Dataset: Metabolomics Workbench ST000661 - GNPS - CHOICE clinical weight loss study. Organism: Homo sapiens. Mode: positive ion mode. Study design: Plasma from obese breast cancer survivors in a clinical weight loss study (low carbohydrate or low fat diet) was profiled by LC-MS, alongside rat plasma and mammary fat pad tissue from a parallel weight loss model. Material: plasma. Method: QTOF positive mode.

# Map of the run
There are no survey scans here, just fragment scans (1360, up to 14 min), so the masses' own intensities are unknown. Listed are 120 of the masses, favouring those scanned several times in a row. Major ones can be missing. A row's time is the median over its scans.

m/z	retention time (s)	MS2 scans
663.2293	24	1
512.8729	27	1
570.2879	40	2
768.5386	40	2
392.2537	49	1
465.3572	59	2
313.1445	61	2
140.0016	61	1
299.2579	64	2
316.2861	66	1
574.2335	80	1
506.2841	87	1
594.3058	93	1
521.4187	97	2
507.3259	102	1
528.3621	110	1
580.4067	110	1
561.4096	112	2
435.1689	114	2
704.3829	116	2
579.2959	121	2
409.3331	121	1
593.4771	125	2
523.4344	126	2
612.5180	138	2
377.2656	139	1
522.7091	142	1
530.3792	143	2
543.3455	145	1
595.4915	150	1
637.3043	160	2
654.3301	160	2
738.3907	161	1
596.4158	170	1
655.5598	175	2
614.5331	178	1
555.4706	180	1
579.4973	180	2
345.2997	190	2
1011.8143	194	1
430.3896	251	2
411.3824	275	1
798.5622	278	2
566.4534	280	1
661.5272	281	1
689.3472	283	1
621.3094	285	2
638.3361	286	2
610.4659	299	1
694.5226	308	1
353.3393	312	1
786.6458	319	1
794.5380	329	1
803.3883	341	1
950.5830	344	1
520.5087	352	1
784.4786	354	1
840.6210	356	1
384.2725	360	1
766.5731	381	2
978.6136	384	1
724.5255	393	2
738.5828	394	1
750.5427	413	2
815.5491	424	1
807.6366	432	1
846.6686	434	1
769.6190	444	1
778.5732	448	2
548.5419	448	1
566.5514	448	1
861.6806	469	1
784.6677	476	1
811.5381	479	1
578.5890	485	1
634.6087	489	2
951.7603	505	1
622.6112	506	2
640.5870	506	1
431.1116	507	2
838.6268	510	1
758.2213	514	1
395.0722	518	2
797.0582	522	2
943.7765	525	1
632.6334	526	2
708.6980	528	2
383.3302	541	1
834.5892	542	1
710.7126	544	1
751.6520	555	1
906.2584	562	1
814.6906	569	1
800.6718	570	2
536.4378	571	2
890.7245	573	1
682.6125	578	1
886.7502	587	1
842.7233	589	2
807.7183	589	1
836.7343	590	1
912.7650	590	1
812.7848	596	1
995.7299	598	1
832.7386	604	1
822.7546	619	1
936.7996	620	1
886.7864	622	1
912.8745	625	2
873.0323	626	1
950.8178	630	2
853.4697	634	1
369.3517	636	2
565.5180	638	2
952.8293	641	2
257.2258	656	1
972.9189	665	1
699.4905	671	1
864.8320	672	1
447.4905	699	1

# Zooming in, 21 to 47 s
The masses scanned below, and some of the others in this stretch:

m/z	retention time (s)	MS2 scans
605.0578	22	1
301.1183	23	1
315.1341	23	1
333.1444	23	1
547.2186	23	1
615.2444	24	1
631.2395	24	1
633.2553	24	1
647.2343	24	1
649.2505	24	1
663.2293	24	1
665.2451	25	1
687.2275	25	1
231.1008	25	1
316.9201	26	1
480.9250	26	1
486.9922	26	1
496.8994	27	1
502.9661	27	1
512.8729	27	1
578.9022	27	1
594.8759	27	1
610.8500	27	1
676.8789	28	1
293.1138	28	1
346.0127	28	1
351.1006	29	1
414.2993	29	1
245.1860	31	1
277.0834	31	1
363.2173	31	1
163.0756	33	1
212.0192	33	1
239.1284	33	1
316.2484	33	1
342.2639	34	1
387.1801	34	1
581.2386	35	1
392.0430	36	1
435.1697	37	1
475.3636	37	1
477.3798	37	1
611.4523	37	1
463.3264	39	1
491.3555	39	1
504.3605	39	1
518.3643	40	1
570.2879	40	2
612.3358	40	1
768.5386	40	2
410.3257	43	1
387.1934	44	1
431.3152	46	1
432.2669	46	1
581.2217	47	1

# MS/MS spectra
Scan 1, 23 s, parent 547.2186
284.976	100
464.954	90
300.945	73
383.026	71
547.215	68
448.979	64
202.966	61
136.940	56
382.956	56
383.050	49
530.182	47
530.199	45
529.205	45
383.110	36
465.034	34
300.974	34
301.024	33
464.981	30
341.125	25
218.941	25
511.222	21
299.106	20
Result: Tentative composition C29H31N4O7+. This scan alone may not settle the call.

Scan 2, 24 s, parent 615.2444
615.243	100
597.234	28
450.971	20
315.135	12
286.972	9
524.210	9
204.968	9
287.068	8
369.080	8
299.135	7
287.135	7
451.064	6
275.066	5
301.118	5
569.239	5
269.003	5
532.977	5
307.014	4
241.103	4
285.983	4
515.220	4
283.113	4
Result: Ion C33H35N4O8+, likely [M+H]+ of C33H34N4O8; structure open. Estimated probability 0.74.
Peaks:
  615.243 = precursor
  597.234 = C33H33N4O7+
  569.239 = C32H33N4O6+
  524.210 = C32H30NO6+
  515.220 = C30H31N2O6+
  315.135 = C17H19N2O4+
  301.118 = C16H17N2O4+
  299.135 = C12H19N4O5+
  287.135 = C11H19N4O5+
  287.068 = C17H9N3O2+•
  275.066 = C13H11N2O5+
  269.003 = C9H5N2O8+
Structure candidates for C33H34N4O8 [M+H]+, most likely first:
  COc1cc(-c2ccc(N3CCCN(c4ccc(-c5cc(OC)c(C(=O)O)c(OC)c5)cn4)CC3)nc2)cc(OC)c1C(=O)O: 19%
  other: 81%

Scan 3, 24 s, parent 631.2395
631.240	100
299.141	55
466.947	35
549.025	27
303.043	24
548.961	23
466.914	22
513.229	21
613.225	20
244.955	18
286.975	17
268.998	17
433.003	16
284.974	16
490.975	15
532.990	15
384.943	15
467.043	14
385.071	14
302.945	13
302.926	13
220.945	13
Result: Tentative composition C33H35N4O9+. Another ion of the same compound would help confirm this.

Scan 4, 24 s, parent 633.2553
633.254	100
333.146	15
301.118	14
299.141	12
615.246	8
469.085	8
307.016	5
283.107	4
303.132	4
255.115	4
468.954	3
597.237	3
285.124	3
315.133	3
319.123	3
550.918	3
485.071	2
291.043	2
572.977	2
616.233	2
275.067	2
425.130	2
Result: Ion C33H37N4O9+, likely [M+H]+ of C33H36N4O9; structure open. Estimated probability 0.85.
Peaks:
  633.254 = precursor
  616.233 = C33H34N3O9+
  615.246 = C33H35N4O8+
  597.237 = C33H33N4O7+
  425.130 = C17H21N4O9+
  333.146 = C17H21N2O5+
  319.123 = C23H15N2+
  315.133 = C17H19N2O4+
  301.118 = C16H17N2O4+
  299.141 = C20H17N3+•
  285.124 = C16H17N2O3+
  283.107 = C13H17NO6+•
  275.067 = C13H11N2O5+

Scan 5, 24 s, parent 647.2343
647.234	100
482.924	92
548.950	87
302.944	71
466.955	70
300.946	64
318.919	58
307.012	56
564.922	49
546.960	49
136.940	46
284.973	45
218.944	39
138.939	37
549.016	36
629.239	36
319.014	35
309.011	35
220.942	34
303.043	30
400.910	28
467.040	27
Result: Tentative composition C30H40NaO14+. This scan alone may not settle the call.

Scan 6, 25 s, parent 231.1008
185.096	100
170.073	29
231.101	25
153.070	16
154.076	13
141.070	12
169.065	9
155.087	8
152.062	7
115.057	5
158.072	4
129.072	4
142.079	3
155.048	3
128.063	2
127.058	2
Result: Ion C14H15O3+, likely [M+H]+ of C14H14O3; structure open. Estimated probability 0.98.
Peaks:
  231.101 = precursor
  185.096 = C13H13O+
  170.073 = C12H10O+•
  169.065 = C12H9O+
  153.070 = C12H9+
  141.070 = C11H9+

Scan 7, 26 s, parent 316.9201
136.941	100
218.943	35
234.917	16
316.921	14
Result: Reads as salt cluster ion (C4H9O8PNaK2+). Estimated probability 0.97.

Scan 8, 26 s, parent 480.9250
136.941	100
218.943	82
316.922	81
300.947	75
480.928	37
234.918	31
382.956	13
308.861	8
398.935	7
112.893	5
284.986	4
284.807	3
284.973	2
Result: Reads as inorganic or metal-containing ion. Estimated probability 0.80.

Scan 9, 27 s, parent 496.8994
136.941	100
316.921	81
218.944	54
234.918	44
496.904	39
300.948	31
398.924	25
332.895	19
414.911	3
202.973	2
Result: Reads as inorganic or metal-containing ion. Estimated probability 0.80.

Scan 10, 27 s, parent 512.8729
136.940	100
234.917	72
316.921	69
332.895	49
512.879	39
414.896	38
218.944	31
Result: Reads as inorganic or metal-containing ion. Estimated probability 0.80.

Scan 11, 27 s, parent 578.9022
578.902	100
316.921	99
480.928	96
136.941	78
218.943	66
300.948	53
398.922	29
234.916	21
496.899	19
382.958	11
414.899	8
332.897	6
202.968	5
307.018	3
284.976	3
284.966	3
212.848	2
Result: Reads as inorganic or metal-containing ion. Estimated probability 0.80.

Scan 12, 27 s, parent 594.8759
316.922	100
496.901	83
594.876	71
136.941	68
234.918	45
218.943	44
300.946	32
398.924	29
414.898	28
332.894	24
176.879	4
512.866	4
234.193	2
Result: Reads as inorganic or metal-containing ion. Estimated probability 0.80.

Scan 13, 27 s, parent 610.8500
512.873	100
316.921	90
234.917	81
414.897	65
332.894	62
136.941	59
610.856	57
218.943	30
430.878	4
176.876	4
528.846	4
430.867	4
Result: Reads as inorganic or metal-containing ion. Estimated probability 0.80.

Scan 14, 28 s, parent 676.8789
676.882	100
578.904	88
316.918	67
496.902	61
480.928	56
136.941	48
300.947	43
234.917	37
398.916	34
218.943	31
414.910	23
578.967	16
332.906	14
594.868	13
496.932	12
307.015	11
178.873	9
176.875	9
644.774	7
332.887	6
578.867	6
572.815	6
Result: Reads as inorganic or metal-containing ion. Estimated probability 0.80.

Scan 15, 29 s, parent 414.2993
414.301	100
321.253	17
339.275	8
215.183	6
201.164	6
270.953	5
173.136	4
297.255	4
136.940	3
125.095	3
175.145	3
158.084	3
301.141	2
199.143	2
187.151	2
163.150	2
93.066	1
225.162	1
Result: Tentative composition C26H40NO3+.

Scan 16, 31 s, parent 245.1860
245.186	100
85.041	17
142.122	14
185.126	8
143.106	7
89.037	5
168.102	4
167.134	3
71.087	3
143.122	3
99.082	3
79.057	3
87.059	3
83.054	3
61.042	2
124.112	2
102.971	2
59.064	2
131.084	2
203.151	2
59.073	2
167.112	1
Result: Tentative composition C12H25N2O3+.

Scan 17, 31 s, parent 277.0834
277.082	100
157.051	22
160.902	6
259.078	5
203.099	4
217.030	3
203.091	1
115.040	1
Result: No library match. Candidate ion formulas, none certain: C11H18O6P+, score 0.28.

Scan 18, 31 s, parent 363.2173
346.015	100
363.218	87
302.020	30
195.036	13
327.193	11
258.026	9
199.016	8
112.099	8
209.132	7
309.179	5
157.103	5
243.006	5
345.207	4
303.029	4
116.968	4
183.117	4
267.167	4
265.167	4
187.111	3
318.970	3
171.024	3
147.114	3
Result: Tentative composition C21H31O5+. This scan alone may not settle the call. Much of the strong signal is not assigned to this ion.

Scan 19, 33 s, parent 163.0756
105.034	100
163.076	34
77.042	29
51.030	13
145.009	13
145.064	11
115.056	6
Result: Ion C10H11O2+, likely [M+H]+ of C10H10O2; structure open. This scan alone may not settle the call. Estimated probability 0.89.
Peaks:
  163.076 = precursor
  105.034 = C7H5O+
Structure candidates for C10H10O2 [M+H]+, most likely first:
  Benzoylacetone, CC(=O)CC(=O)c1ccccc1: 36%
  6-(furan-2-yl)hex-5-yn-2-one, CC(=O)CCC#Cc1ccco1: 10%
  5-ethoxy-2-benzofuran, CCOc1ccc2cocc2c1: 6%
  Allyl benzoate, C=CCOC(=O)c1ccccc1: 4%
  other: 44%

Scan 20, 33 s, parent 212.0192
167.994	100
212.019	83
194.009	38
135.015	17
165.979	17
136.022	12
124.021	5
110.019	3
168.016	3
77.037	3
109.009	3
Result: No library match. Candidate ion formulas, none certain: C9H10NOS2+, score 0.77. If right, neutral C9H9NOS2, [M+H]+. If C9H10NOS2+: peaks explained: 194.009 C9H8NS2+, 167.994 C7H6NS2+, 165.979 C7H4NS2+, 136.022 C7H6NS+, 124.021 C6H6NS+. Mass differences fit H2O to 194.009, C2H6O to 165.979.

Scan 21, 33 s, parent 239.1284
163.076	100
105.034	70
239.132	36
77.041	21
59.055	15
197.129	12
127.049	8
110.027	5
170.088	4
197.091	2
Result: Ion C13H19O4+, likely [M+H]+ of C13H18O4; structure open. Estimated probability 0.89. Likely class: Benzene and substituted derivatives. This scan alone may not settle the call.
Peaks:
  163.076 = C10H11O2+
  105.034 = C7H5O+
Structure candidates for C13H18O4 [M+H]+, most likely first:
  1-(2-hydroxypropoxy)propan-2-yl benzoate, CC(O)COCC(C)OC(=O)c1ccccc1: 14%
  1-(1-hydroxypropan-2-yloxy)propan-2-yl benzoate, CC(CO)OCC(C)OC(=O)c1ccccc1: 4%
  other: 82%

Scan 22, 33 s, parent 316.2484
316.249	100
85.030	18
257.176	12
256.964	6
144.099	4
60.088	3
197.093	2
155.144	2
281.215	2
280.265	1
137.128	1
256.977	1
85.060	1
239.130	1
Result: Ion formula C17H34NO4+; adduct and structure open.

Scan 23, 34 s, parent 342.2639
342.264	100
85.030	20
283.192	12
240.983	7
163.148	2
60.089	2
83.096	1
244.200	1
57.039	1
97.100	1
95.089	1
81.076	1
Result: Tentative composition C19H36NO4+. The call may need more than this one scan.

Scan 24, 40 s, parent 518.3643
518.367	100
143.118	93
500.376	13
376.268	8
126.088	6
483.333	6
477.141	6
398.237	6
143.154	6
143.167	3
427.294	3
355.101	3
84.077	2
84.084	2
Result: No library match. No confident formula. Fragments with one fitting formula: 143.154 C8H19N2+, 143.118 C7H15N2O+.

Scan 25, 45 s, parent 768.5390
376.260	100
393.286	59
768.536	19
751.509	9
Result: Tentative composition C42H70N7O6+. Another ion of the same compound would help confirm this. Estimated probability 0.62.
Peaks:
  768.536 = precursor
  393.286 = C21H37N4O3+
  376.260 = C21H34N3O3+

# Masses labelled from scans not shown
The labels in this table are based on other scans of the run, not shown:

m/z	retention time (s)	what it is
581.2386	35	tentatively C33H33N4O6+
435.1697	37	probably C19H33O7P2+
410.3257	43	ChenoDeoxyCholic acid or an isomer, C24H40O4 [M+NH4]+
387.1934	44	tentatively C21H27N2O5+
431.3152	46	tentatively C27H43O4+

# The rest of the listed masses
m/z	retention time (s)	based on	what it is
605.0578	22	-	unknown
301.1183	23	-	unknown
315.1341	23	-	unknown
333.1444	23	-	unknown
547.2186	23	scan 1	tentatively C29H31N4O7+
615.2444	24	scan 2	probably C33H34N4O8 [M+H]+
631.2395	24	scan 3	tentatively C33H35N4O9+
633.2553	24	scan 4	probably C33H36N4O9 [M+H]+
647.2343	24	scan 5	tentatively C30H40NaO14+
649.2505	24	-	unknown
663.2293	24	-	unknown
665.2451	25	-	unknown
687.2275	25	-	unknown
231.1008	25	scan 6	probably C14H14O3 [M+H]+
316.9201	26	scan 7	probably a salt cluster ion
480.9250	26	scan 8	probably an inorganic or metal-containing ion
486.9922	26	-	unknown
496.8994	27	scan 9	probably an inorganic or metal-containing ion
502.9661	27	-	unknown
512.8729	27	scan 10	probably an inorganic or metal-containing ion
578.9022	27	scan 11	probably an inorganic or metal-containing ion
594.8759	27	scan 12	probably an inorganic or metal-containing ion
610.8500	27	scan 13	probably an inorganic or metal-containing ion
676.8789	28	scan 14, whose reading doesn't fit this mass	unknown
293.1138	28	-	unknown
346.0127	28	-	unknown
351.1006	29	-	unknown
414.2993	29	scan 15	tentatively C26H40NO3+
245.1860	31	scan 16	tentatively C12H25N2O3+
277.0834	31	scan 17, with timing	probably [M+K]+ of the molecule that gives 239.1284 (C13H18O4)
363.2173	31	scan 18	tentatively C21H31O5+ (the spectrum may be mixed)
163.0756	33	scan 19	probably C10H10O2 [M+H]+
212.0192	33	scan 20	unknown
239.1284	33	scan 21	probably C13H18O4 [M+H]+
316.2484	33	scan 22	probably C17H34NO4+
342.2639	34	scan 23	tentatively C19H36NO4+
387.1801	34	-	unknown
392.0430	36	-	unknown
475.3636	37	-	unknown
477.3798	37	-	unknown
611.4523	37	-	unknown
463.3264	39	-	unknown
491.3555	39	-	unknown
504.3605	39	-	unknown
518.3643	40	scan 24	unknown
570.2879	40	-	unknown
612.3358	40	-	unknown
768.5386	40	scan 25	tentatively C42H70N7O6+
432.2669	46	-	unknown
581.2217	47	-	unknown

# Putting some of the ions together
- At 33 s, 2 masses probably come from one molecule, C13H18O4: 239.1284 [M+H]+ and 277.0834 [M+K]+.